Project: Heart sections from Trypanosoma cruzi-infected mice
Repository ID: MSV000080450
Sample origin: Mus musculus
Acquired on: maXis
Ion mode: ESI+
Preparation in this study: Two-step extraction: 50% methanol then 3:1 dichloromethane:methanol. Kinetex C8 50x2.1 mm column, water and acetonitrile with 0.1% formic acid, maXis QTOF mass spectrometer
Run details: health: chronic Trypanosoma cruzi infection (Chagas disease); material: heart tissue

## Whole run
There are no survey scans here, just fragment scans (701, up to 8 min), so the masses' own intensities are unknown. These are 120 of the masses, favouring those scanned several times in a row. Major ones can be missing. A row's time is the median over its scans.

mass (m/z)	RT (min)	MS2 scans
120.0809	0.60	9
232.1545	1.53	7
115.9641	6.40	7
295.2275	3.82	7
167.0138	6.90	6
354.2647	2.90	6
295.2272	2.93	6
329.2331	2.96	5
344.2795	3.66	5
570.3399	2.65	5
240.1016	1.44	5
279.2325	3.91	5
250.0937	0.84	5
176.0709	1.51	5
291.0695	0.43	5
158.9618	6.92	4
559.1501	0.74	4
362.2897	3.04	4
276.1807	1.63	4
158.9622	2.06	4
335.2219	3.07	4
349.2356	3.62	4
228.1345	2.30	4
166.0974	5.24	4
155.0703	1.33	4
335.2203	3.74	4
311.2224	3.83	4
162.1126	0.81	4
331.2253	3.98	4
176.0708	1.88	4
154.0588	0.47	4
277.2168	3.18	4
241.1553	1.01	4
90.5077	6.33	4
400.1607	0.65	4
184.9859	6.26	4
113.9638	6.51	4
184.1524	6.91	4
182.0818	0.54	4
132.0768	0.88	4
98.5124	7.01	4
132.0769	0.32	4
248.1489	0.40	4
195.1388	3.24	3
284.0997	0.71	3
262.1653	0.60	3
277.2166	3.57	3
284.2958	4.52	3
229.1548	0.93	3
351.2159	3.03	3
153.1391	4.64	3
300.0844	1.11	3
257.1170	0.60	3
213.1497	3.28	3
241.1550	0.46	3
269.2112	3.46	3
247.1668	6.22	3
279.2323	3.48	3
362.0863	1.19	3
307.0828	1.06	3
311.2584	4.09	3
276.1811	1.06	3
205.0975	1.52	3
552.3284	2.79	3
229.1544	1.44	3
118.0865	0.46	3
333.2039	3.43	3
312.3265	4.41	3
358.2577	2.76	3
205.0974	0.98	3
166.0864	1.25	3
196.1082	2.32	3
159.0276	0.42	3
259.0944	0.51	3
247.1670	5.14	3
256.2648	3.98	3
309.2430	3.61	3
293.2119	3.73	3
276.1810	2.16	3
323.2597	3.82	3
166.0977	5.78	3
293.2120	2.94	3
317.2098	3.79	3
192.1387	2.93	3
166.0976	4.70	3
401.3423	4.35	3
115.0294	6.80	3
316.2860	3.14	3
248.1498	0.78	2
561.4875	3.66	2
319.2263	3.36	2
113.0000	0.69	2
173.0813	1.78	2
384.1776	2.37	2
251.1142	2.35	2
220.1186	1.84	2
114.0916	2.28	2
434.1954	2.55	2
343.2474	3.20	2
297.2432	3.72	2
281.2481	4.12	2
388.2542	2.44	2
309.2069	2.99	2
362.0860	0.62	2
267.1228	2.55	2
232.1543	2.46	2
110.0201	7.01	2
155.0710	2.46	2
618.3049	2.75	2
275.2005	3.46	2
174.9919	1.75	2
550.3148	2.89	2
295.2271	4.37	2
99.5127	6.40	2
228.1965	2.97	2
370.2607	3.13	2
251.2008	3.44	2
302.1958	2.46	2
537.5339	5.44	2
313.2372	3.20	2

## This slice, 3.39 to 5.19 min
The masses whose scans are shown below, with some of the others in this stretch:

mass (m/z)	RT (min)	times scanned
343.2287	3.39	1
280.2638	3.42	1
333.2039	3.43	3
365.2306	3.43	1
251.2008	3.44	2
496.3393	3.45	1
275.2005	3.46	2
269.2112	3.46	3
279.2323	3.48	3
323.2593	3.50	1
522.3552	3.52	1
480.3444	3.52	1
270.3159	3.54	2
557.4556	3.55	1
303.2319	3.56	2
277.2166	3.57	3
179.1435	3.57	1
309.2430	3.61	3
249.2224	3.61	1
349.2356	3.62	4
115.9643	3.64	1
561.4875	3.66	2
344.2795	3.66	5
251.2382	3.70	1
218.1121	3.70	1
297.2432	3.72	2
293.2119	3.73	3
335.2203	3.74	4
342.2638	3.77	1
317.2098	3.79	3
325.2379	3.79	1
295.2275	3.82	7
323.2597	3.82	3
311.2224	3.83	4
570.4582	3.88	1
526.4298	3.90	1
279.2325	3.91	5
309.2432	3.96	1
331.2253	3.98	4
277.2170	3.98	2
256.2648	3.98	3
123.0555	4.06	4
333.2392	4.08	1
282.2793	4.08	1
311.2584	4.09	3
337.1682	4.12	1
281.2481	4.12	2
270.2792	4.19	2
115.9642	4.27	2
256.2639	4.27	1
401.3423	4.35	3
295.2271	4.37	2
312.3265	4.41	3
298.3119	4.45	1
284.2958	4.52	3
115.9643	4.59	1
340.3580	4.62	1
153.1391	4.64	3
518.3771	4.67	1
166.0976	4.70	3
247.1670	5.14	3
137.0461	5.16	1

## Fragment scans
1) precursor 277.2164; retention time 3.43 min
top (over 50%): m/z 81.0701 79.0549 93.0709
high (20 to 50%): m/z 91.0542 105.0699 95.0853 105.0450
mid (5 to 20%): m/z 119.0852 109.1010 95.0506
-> The ion is C18H29O2+.
Annotated peaks: m/z 79.0549 C6H7+; m/z 81.0701 C6H9+; m/z 91.0542 C7H7+; m/z 93.0709 C7H9+; m/z 95.0506 C6H7O+; m/z 95.0853 C7H11+; m/z 105.0699 C8H9+; m/z 109.1010 C8H13+; m/z 119.0852 C9H11+

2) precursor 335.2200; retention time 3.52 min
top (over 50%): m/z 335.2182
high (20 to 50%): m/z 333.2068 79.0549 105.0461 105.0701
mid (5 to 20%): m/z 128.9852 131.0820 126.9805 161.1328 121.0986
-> Low-mass fragments fit 161.1328 C12H17+, 105.0701 C8H9+, 79.0549 C6H7+. Formula: undetermined. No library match.

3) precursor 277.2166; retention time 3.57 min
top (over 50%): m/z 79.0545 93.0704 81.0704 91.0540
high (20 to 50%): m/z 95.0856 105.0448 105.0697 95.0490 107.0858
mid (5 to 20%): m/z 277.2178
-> The ion is C18H29O2+.
Annotated peaks: m/z 79.0545 C6H7+; m/z 81.0704 C6H9+; m/z 91.0540 C7H7+; m/z 93.0704 C7H9+; m/z 95.0490 C6H7O+; m/z 95.0856 C7H11+; m/z 105.0697 C8H9+; m/z 107.0858 C8H11+; m/z 277.2178 C18H29O2+ (precursor)

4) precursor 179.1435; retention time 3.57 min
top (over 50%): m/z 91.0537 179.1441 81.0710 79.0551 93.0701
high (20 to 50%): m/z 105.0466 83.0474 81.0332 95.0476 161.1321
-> The ion is C12H19O+.
Annotated peaks: m/z 79.0551 C6H7+; m/z 81.0332 C5H5O+ (loss of C7H14); m/z 81.0710 C6H9+ (loss of C6H10O); m/z 91.0537 C7H7+ (loss of C5H12O); m/z 93.0701 C7H9+ (loss of C5H10O); m/z 161.1321 C12H17+ (loss of H2O); m/z 179.1441 C12H19O+ (precursor)

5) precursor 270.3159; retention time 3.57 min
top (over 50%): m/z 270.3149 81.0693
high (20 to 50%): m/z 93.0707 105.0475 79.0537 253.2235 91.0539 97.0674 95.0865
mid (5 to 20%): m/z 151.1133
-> Tentative composition C18H40N+. Much of the strong signal is not assigned to this ion.

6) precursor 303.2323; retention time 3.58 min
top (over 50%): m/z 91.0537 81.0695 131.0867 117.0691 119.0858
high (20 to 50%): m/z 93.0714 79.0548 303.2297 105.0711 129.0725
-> The ion is C20H31O2+.
Annotated peaks: m/z 79.0548 C6H7+; m/z 81.0695 C6H9+; m/z 91.0537 C7H7+; m/z 93.0714 C7H9+; m/z 105.0711 C8H9+; m/z 117.0691 C9H9+; m/z 119.0858 C9H11+; m/z 131.0867 C10H11+; m/z 303.2297 C20H31O2+ (precursor)

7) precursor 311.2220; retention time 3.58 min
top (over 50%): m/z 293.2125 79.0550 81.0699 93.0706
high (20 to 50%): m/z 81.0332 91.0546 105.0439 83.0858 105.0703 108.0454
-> The ion is C18H31O4+.
Annotated peaks: m/z 79.0550 C6H7+; m/z 81.0332 C5H5O+; m/z 81.0699 C6H9+; m/z 83.0858 C6H11+; m/z 91.0546 C7H7+; m/z 93.0706 C7H9+; m/z 105.0703 C8H9+; m/z 293.2125 C18H29O3+ (loss of H2O)

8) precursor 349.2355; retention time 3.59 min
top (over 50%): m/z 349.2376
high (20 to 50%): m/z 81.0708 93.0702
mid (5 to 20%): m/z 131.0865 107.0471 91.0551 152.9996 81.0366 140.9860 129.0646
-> Tentative composition C21H33O4+. A better scan would help confirm this.

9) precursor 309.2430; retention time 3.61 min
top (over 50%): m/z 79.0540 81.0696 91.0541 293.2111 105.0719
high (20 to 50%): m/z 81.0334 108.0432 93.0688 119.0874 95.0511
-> The ion is C19H33O3+. Class: Fatty Acyls.
Annotated peaks: m/z 79.0540 C6H7+; m/z 81.0334 C5H5O+; m/z 81.0696 C6H9+; m/z 91.0541 C7H7+; m/z 93.0688 C7H9+; m/z 293.2111 C18H29O3+ (loss of CH4)

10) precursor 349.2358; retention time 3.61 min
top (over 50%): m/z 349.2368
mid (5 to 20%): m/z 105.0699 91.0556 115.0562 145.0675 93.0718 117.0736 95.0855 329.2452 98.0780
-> The ion is C21H33O4+. A better scan would help confirm this.

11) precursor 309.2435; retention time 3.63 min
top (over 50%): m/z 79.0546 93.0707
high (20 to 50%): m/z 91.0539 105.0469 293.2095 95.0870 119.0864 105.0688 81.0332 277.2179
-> The ion is C19H33O3+. Class: Fatty Acyls.
Annotated peaks: m/z 79.0546 C6H7+; m/z 81.0332 C5H5O+; m/z 91.0539 C7H7+; m/z 93.0707 C7H9+; m/z 95.0870 C7H11+; m/z 105.0688 C8H9+; m/z 119.0864 C9H11+; m/z 277.2179 C18H29O2+ (loss of CH4O); m/z 293.2095 C18H29O3+ (loss of CH4)

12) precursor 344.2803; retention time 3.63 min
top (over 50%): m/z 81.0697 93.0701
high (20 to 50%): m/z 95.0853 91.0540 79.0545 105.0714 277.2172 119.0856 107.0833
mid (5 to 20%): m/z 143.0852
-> C19H38NO4+; most likely C19H34O4 as [M+NH4]+. No structure assigned.
Annotated peaks: m/z 79.0545 C6H7+; m/z 81.0697 C6H9+; m/z 91.0540 C7H7+; m/z 93.0701 C7H9+; m/z 95.0853 C7H11+; m/z 105.0714 C8H9+; m/z 119.0856 C9H11+; m/z 143.0852 C11H11+; m/z 277.2172 C18H29O2+

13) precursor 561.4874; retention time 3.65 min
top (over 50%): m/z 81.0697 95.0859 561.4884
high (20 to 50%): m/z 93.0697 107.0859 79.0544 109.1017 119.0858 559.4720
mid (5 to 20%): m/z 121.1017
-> The ion is C36H65O4+. Class: Fatty Acyls.
Annotated peaks: m/z 79.0544 C6H7+; m/z 81.0697 C6H9+; m/z 93.0697 C7H9+; m/z 95.0859 C7H11+; m/z 107.0859 C8H11+; m/z 109.1017 C8H13+; m/z 119.0858 C9H11+; m/z 121.1017 C9H13+; m/z 561.4884 C36H65O4+ (precursor)

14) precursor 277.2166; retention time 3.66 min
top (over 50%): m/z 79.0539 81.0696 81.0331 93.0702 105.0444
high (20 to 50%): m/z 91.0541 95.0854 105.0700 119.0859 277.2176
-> The ion is C18H29O2+.
Annotated peaks: m/z 79.0539 C6H7+; m/z 81.0331 C5H5O+; m/z 81.0696 C6H9+; m/z 91.0541 C7H7+; m/z 93.0702 C7H9+; m/z 95.0854 C7H11+; m/z 105.0700 C8H9+; m/z 119.0859 C9H11+; m/z 277.2176 C18H29O2+ (precursor)

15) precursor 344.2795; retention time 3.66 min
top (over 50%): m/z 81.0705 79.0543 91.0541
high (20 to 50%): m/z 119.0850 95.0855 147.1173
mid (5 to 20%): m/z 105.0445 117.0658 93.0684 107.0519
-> C19H38NO4+; most likely C19H34O4 as [M+NH4]+. No structure assigned.
Annotated peaks: m/z 79.0543 C6H7+; m/z 81.0705 C6H9+; m/z 91.0541 C7H7+; m/z 93.0684 C7H9+; m/z 95.0855 C7H11+; m/z 119.0850 C9H11+; m/z 147.1173 C11H15+

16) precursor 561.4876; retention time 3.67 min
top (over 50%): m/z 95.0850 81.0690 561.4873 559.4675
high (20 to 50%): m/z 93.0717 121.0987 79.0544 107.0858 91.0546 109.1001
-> Tentative composition C36H65O4+. Another ion of the same compound would help confirm this.
Annotated peaks: m/z 79.0544 C6H7+; m/z 81.0690 C6H9+; m/z 91.0546 C7H7+; m/z 95.0850 C7H11+; m/z 107.0858 C8H11+; m/z 109.1001 C8H13+; m/z 561.4873 C36H65O4+ (precursor)

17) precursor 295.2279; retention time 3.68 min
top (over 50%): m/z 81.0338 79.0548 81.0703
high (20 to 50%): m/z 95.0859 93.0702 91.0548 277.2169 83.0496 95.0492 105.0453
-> Tentative composition C18H31O3+.
Annotated peaks: m/z 79.0548 C6H7+; m/z 81.0338 C5H5O+; m/z 81.0703 C6H9+; m/z 83.0496 C5H7O+; m/z 91.0548 C7H7+; m/z 93.0702 C7H9+; m/z 95.0492 C6H7O+; m/z 95.0859 C7H11+; m/z 277.2169 C18H29O2+ (loss of H2O)

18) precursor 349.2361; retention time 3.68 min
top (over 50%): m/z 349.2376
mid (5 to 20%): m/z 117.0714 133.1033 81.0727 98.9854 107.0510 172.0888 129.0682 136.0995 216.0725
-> Elutes with scan 12, and the two masses fit one molecule, C19H34O4, as [M+NH4]+ there and [M+Na]+ here. From this scan alone: Tentative composition C21H33O4+. A better scan would help confirm this.

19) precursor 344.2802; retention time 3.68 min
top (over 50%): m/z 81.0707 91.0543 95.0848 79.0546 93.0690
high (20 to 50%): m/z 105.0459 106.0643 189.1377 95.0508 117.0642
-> Tentative composition C19H38NO4+.
Annotated peaks: m/z 79.0546 C6H7+; m/z 81.0707 C6H9+; m/z 91.0543 C7H7+; m/z 93.0690 C7H9+; m/z 95.0508 C6H7O+; m/z 95.0848 C7H11+

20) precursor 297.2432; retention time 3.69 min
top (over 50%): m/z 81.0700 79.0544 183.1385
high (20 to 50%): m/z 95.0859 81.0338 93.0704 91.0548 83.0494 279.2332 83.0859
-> The ion is C18H33O3+.
Annotated peaks: m/z 79.0544 C6H7+; m/z 81.0338 C5H5O+; m/z 81.0700 C6H9+; m/z 83.0494 C5H7O+; m/z 83.0859 C6H11+; m/z 91.0548 C7H7+; m/z 93.0704 C7H9+; m/z 95.0859 C7H11+; m/z 183.1385 C11H19O2+; m/z 279.2332 C18H31O2+ (loss of H2O)

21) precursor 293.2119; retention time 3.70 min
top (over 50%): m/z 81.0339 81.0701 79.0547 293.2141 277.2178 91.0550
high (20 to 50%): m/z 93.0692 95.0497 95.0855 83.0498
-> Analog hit: FA 18:3;O | [M+H-H2O]+ | delta +15.9949 | +O. Ion formula C18H29O3+. The link is tentative.
Annotated peaks: m/z 79.0547 C6H7+; m/z 81.0339 C5H5O+; m/z 81.0701 C6H9+; m/z 83.0498 C5H7O+; m/z 91.0550 C7H7+; m/z 93.0692 C7H9+; m/z 95.0497 C6H7O+; m/z 95.0855 C7H11+; m/z 293.2141 C18H29O3+ (precursor)

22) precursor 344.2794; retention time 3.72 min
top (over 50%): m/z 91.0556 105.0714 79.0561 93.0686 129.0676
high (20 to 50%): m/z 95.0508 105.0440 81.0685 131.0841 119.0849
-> Tentative composition C19H38NO4+. A better scan would help confirm this.

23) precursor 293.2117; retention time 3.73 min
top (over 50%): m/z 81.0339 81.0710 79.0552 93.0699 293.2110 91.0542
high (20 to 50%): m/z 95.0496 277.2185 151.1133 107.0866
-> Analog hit: FA 18:3;O | [M+H]+ | delta -2.0157 | -H2. That gives C18H28O3 ([M+H]+). Treat the relationship as a lead only.
Annotated peaks: m/z 79.0552 C6H7+; m/z 81.0339 C5H5O+; m/z 81.0710 C6H9+; m/z 91.0542 C7H7+; m/z 93.0699 C7H9+; m/z 95.0496 C6H7O+; m/z 107.0866 C8H11+; m/z 151.1133 C10H15O+; m/z 293.2110 C18H29O3+ (precursor)

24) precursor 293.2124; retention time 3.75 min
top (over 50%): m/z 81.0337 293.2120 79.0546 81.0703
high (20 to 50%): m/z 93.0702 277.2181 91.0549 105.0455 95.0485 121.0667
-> The ion is C18H29O3+.
Annotated peaks: m/z 79.0546 C6H7+; m/z 81.0337 C5H5O+; m/z 81.0703 C6H9+; m/z 91.0549 C7H7+; m/z 93.0702 C7H9+; m/z 95.0485 C6H7O+; m/z 293.2120 C18H29O3+ (precursor)

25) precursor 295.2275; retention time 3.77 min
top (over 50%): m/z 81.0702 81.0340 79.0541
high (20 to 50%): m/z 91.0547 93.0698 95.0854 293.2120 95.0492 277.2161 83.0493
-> Tentative composition C18H31O3+.
Annotated peaks: m/z 79.0541 C6H7+; m/z 81.0340 C5H5O+; m/z 81.0702 C6H9+; m/z 83.0493 C5H7O+; m/z 91.0547 C7H7+; m/z 93.0698 C7H9+; m/z 95.0492 C6H7O+; m/z 95.0854 C7H11+; m/z 277.2161 C18H29O2+ (loss of H2O)

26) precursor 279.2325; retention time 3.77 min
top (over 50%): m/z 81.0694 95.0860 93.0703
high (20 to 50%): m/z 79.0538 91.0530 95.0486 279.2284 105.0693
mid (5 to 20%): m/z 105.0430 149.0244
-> The ion is C18H31O2+.
Annotated peaks: m/z 79.0538 C6H7+; m/z 81.0694 C6H9+; m/z 91.0530 C7H7+; m/z 93.0703 C7H9+; m/z 95.0486 C6H7O+; m/z 95.0860 C7H11+; m/z 105.0693 C8H9+

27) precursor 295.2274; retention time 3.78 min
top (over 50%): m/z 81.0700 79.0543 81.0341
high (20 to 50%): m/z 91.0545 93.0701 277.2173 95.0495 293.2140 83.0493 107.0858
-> Tentative composition C18H31O3+.
Annotated peaks: m/z 79.0543 C6H7+; m/z 81.0341 C5H5O+; m/z 81.0700 C6H9+; m/z 83.0493 C5H7O+; m/z 91.0545 C7H7+; m/z 93.0701 C7H9+; m/z 95.0495 C6H7O+; m/z 107.0858 C8H11+; m/z 277.2173 C18H29O2+ (loss of H2O)

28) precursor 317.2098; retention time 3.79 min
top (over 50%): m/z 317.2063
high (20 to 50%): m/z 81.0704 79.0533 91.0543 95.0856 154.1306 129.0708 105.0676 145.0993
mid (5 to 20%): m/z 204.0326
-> Low-mass fragments fit 129.0708 C10H9+, 81.0704 C6H9+. Tentative formulas, best first: C18H30NaO3+ 0.10. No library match.

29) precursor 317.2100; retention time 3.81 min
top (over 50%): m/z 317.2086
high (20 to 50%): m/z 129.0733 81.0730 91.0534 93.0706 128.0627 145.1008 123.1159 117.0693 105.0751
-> Tentative composition C20H29O3+. Much of the strong signal is not assigned to this ion.

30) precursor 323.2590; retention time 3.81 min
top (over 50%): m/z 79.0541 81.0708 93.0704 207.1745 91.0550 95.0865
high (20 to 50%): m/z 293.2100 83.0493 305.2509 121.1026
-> The ion is C20H35O3+.
Annotated peaks: m/z 79.0541 C6H7+; m/z 81.0708 C6H9+; m/z 83.0493 C5H7O+; m/z 91.0550 C7H7+; m/z 93.0704 C7H9+; m/z 95.0865 C7H11+; m/z 121.1026 C9H13+; m/z 207.1745 C14H23O+; m/z 293.2100 C18H29O3+ (loss of C2H6); m/z 305.2509 C20H33O2+ (loss of H2O)

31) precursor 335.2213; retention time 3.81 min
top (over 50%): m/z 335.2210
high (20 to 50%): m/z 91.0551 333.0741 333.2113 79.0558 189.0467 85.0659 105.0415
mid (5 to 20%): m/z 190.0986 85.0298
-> Tentative composition C20H31O4+. Much of the strong signal is not assigned to this ion.

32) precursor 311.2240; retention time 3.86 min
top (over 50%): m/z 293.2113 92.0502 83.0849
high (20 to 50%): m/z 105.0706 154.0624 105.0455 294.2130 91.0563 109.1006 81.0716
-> The ion is C18H31O4+. A better scan would help confirm this.

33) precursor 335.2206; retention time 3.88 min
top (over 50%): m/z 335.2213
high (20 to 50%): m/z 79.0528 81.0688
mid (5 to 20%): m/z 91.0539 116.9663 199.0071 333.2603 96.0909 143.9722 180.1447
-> Tentative composition C18H32NaO4+. A better scan would help confirm this.

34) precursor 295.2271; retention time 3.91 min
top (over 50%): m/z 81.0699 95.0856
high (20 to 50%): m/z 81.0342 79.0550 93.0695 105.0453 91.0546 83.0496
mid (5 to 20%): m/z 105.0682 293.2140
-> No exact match. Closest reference: Avocadene 1-acetate, C=CCCCCCCCCCCCC(O)CC(O)COC(C)=O ([M+H-H2O]+ 311.2581), shifted by -16.0313 (-CH4). Ion formula C18H31O3+. The scaffold is a hypothesis.
Annotated peaks: m/z 79.0550 C6H7+; m/z 81.0342 C5H5O+; m/z 81.0699 C6H9+; m/z 83.0496 C5H7O+; m/z 91.0546 C7H7+; m/z 93.0695 C7H9+; m/z 95.0856 C7H11+

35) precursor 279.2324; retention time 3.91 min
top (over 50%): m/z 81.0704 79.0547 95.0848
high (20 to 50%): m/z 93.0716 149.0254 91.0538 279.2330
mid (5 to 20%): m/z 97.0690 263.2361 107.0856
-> C18H31O2+; most likely C18H30O2 as [M+H]+. No structure assigned. Class: Fatty Acyls.
Annotated peaks: m/z 79.0547 C6H7+; m/z 81.0704 C6H9+; m/z 91.0538 C7H7+; m/z 95.0848 C7H11+; m/z 107.0856 C8H11+; m/z 279.2330 C18H31O2+ (precursor)

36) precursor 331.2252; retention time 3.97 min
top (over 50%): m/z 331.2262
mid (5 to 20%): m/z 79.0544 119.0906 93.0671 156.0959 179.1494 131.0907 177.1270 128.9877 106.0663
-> Tentative composition C21H31O3+. A better scan would help confirm this.

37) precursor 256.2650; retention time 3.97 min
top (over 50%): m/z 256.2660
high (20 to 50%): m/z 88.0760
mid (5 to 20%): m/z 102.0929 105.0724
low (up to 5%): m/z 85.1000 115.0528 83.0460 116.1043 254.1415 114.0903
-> C16H34NO+; most likely C16H33NO as [M+H]+. No structure assigned.
Annotated peaks: m/z 85.1000 C6H13+; m/z 88.0760 C4H10NO+; m/z 102.0929 C5H12NO+; m/z 114.0903 C6H12NO+; m/z 256.2660 C16H34NO+ (precursor)

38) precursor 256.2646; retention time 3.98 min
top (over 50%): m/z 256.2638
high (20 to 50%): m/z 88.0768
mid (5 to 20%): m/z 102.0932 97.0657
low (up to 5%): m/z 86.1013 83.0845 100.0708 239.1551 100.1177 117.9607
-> Tentative composition C16H34NO+.

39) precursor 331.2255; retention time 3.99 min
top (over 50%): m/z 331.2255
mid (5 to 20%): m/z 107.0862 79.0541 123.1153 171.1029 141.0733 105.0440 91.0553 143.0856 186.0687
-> Tentative composition C21H31O3+. A better scan would help confirm this.

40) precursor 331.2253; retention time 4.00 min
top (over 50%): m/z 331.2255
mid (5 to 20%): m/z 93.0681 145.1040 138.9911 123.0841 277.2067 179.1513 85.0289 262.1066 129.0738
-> Tentative composition C21H31O3+. A better scan would help confirm this. Much of the strong signal is not assigned to this ion.

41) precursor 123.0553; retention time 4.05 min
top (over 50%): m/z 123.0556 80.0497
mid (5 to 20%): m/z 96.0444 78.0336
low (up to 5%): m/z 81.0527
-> [M+H]+ of C6H6N2O, probably Nicotinamide, NC(=O)c1cccnc1. Class: Pyridines and derivatives.
Annotated peaks: m/z 78.0336 C5H4N+ (loss of CH3NO); m/z 80.0497 C5H6N+ (loss of HNCO); m/z 96.0444 C5H6NO+ (loss of HCN); m/z 123.0556 C6H7N2O+ (precursor)
Ranked candidates for C6H6N2O [M+H]+: Nicotinamide, NC(=O)c1cccnc1 (0.90); something else (0.10)

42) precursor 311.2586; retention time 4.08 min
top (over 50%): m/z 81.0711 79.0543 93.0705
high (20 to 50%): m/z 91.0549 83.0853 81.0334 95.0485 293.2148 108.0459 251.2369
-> Neutral losses: C2H4O2 to 251.2369. Tentative formulas, best first: C19H35O3+ 0.76. Assuming C19H35O3+: fragments: 251.2369 C17H31O+, 95.0485 C6H7O+, 93.0705 C7H9+, 91.0549 C7H7+, 83.0853 C6H11+, 81.0711 C6H9+, 81.0334 C5H5O+, 79.0543 C6H7+. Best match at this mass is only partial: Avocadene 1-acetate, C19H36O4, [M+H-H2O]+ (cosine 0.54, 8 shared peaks).

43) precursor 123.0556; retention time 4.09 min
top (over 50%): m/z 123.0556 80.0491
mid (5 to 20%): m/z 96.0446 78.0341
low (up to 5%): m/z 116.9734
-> [M+H]+ of C6H6N2O, probably Nicotinamide, NC(=O)c1cccnc1. Class: Pyridines and derivatives.
Annotated peaks: m/z 78.0341 C5H4N+ (loss of CH3NO); m/z 80.0491 C5H6N+ (loss of HNCO); m/z 96.0446 C5H6NO+ (loss of HCN); m/z 123.0556 C6H7N2O+ (precursor)
Ranked candidates for C6H6N2O [M+H]+: Nicotinamide, NC(=O)c1cccnc1 (0.89); something else (0.11)

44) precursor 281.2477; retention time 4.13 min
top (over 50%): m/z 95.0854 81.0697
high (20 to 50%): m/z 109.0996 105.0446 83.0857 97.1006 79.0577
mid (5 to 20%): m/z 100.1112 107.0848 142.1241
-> A weak lead: FA 18:2, C18H32O2, [M+H]+.

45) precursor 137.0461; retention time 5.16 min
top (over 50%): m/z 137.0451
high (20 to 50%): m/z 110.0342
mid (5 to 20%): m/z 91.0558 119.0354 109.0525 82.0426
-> C5H5N4O+; most likely C5H4N4O as [M+H]+. No structure assigned.
Annotated peaks: m/z 109.0525 C4H5N4+ (loss of CO); m/z 110.0342 C4H4N3O+ (loss of HCN); m/z 119.0354 C5H3N4+ (loss of H2O); m/z 137.0451 C5H5N4O+ (precursor)
Ranked candidates for C5H4N4O [M+H]+: Allopurinol, Oc1ncnc2n[nH]cc12 (0.36); something else (0.64)

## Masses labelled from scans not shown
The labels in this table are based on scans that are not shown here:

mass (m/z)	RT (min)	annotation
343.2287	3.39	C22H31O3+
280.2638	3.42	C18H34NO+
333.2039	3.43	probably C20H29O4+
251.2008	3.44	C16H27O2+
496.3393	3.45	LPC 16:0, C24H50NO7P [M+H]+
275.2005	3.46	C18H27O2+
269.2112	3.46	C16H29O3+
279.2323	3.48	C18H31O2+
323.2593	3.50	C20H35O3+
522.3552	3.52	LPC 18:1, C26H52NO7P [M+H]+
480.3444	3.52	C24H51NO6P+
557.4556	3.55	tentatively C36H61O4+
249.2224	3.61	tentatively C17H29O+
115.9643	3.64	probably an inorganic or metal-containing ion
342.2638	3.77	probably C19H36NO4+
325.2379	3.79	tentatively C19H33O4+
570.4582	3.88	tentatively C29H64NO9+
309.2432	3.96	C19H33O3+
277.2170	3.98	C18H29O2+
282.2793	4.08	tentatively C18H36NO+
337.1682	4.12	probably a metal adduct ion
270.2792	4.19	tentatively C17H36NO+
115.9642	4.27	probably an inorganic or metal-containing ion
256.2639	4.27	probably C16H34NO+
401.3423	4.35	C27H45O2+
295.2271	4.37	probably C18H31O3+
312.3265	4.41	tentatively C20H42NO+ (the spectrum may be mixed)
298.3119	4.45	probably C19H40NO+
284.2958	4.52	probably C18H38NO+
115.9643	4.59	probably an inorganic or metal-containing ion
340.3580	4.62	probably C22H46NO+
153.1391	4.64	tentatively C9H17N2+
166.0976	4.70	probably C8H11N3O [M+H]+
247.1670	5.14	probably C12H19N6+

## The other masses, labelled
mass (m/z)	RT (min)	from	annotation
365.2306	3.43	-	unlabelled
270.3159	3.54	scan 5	tentatively C18H40N+ (the spectrum may be mixed)
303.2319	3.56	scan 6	C20H31O2+
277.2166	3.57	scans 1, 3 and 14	C18H29O2+
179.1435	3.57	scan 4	C12H19O+
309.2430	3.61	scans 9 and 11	C19H33O3+
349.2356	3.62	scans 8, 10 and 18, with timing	tentatively C21H33O4+, though it may just be [M+Na]+ of the molecule that gives 344.2795 (C19H34O4)
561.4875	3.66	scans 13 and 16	C36H65O4+
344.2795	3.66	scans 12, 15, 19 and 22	probably C19H34O4 [M+NH4]+
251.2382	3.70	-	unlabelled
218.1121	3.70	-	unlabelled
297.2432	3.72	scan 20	C18H33O3+
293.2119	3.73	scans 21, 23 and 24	probably C18H28O3 [M+H]+
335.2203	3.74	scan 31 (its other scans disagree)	tentatively C20H31O4+ (the spectrum may be mixed)
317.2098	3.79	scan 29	tentatively C20H29O3+ (the spectrum may be mixed)
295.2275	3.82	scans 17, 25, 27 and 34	tentatively C18H31O3+
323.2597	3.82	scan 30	C20H35O3+
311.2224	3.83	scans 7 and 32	C18H31O4+
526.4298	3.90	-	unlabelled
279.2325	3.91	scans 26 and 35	probably C18H30O2 [M+H]+
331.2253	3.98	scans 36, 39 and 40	tentatively C21H31O3+
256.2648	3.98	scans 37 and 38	probably C16H33NO [M+H]+
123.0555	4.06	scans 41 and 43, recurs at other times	likely Nicotinamide, C6H6N2O [M+H]+ (perhaps background, or a peak's tail)
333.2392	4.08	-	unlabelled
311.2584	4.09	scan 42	unlabelled
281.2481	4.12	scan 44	tentatively FA 18:2, C18H32O2 [M+H]+
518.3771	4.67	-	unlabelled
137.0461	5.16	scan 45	probably C5H4N4O [M+H]+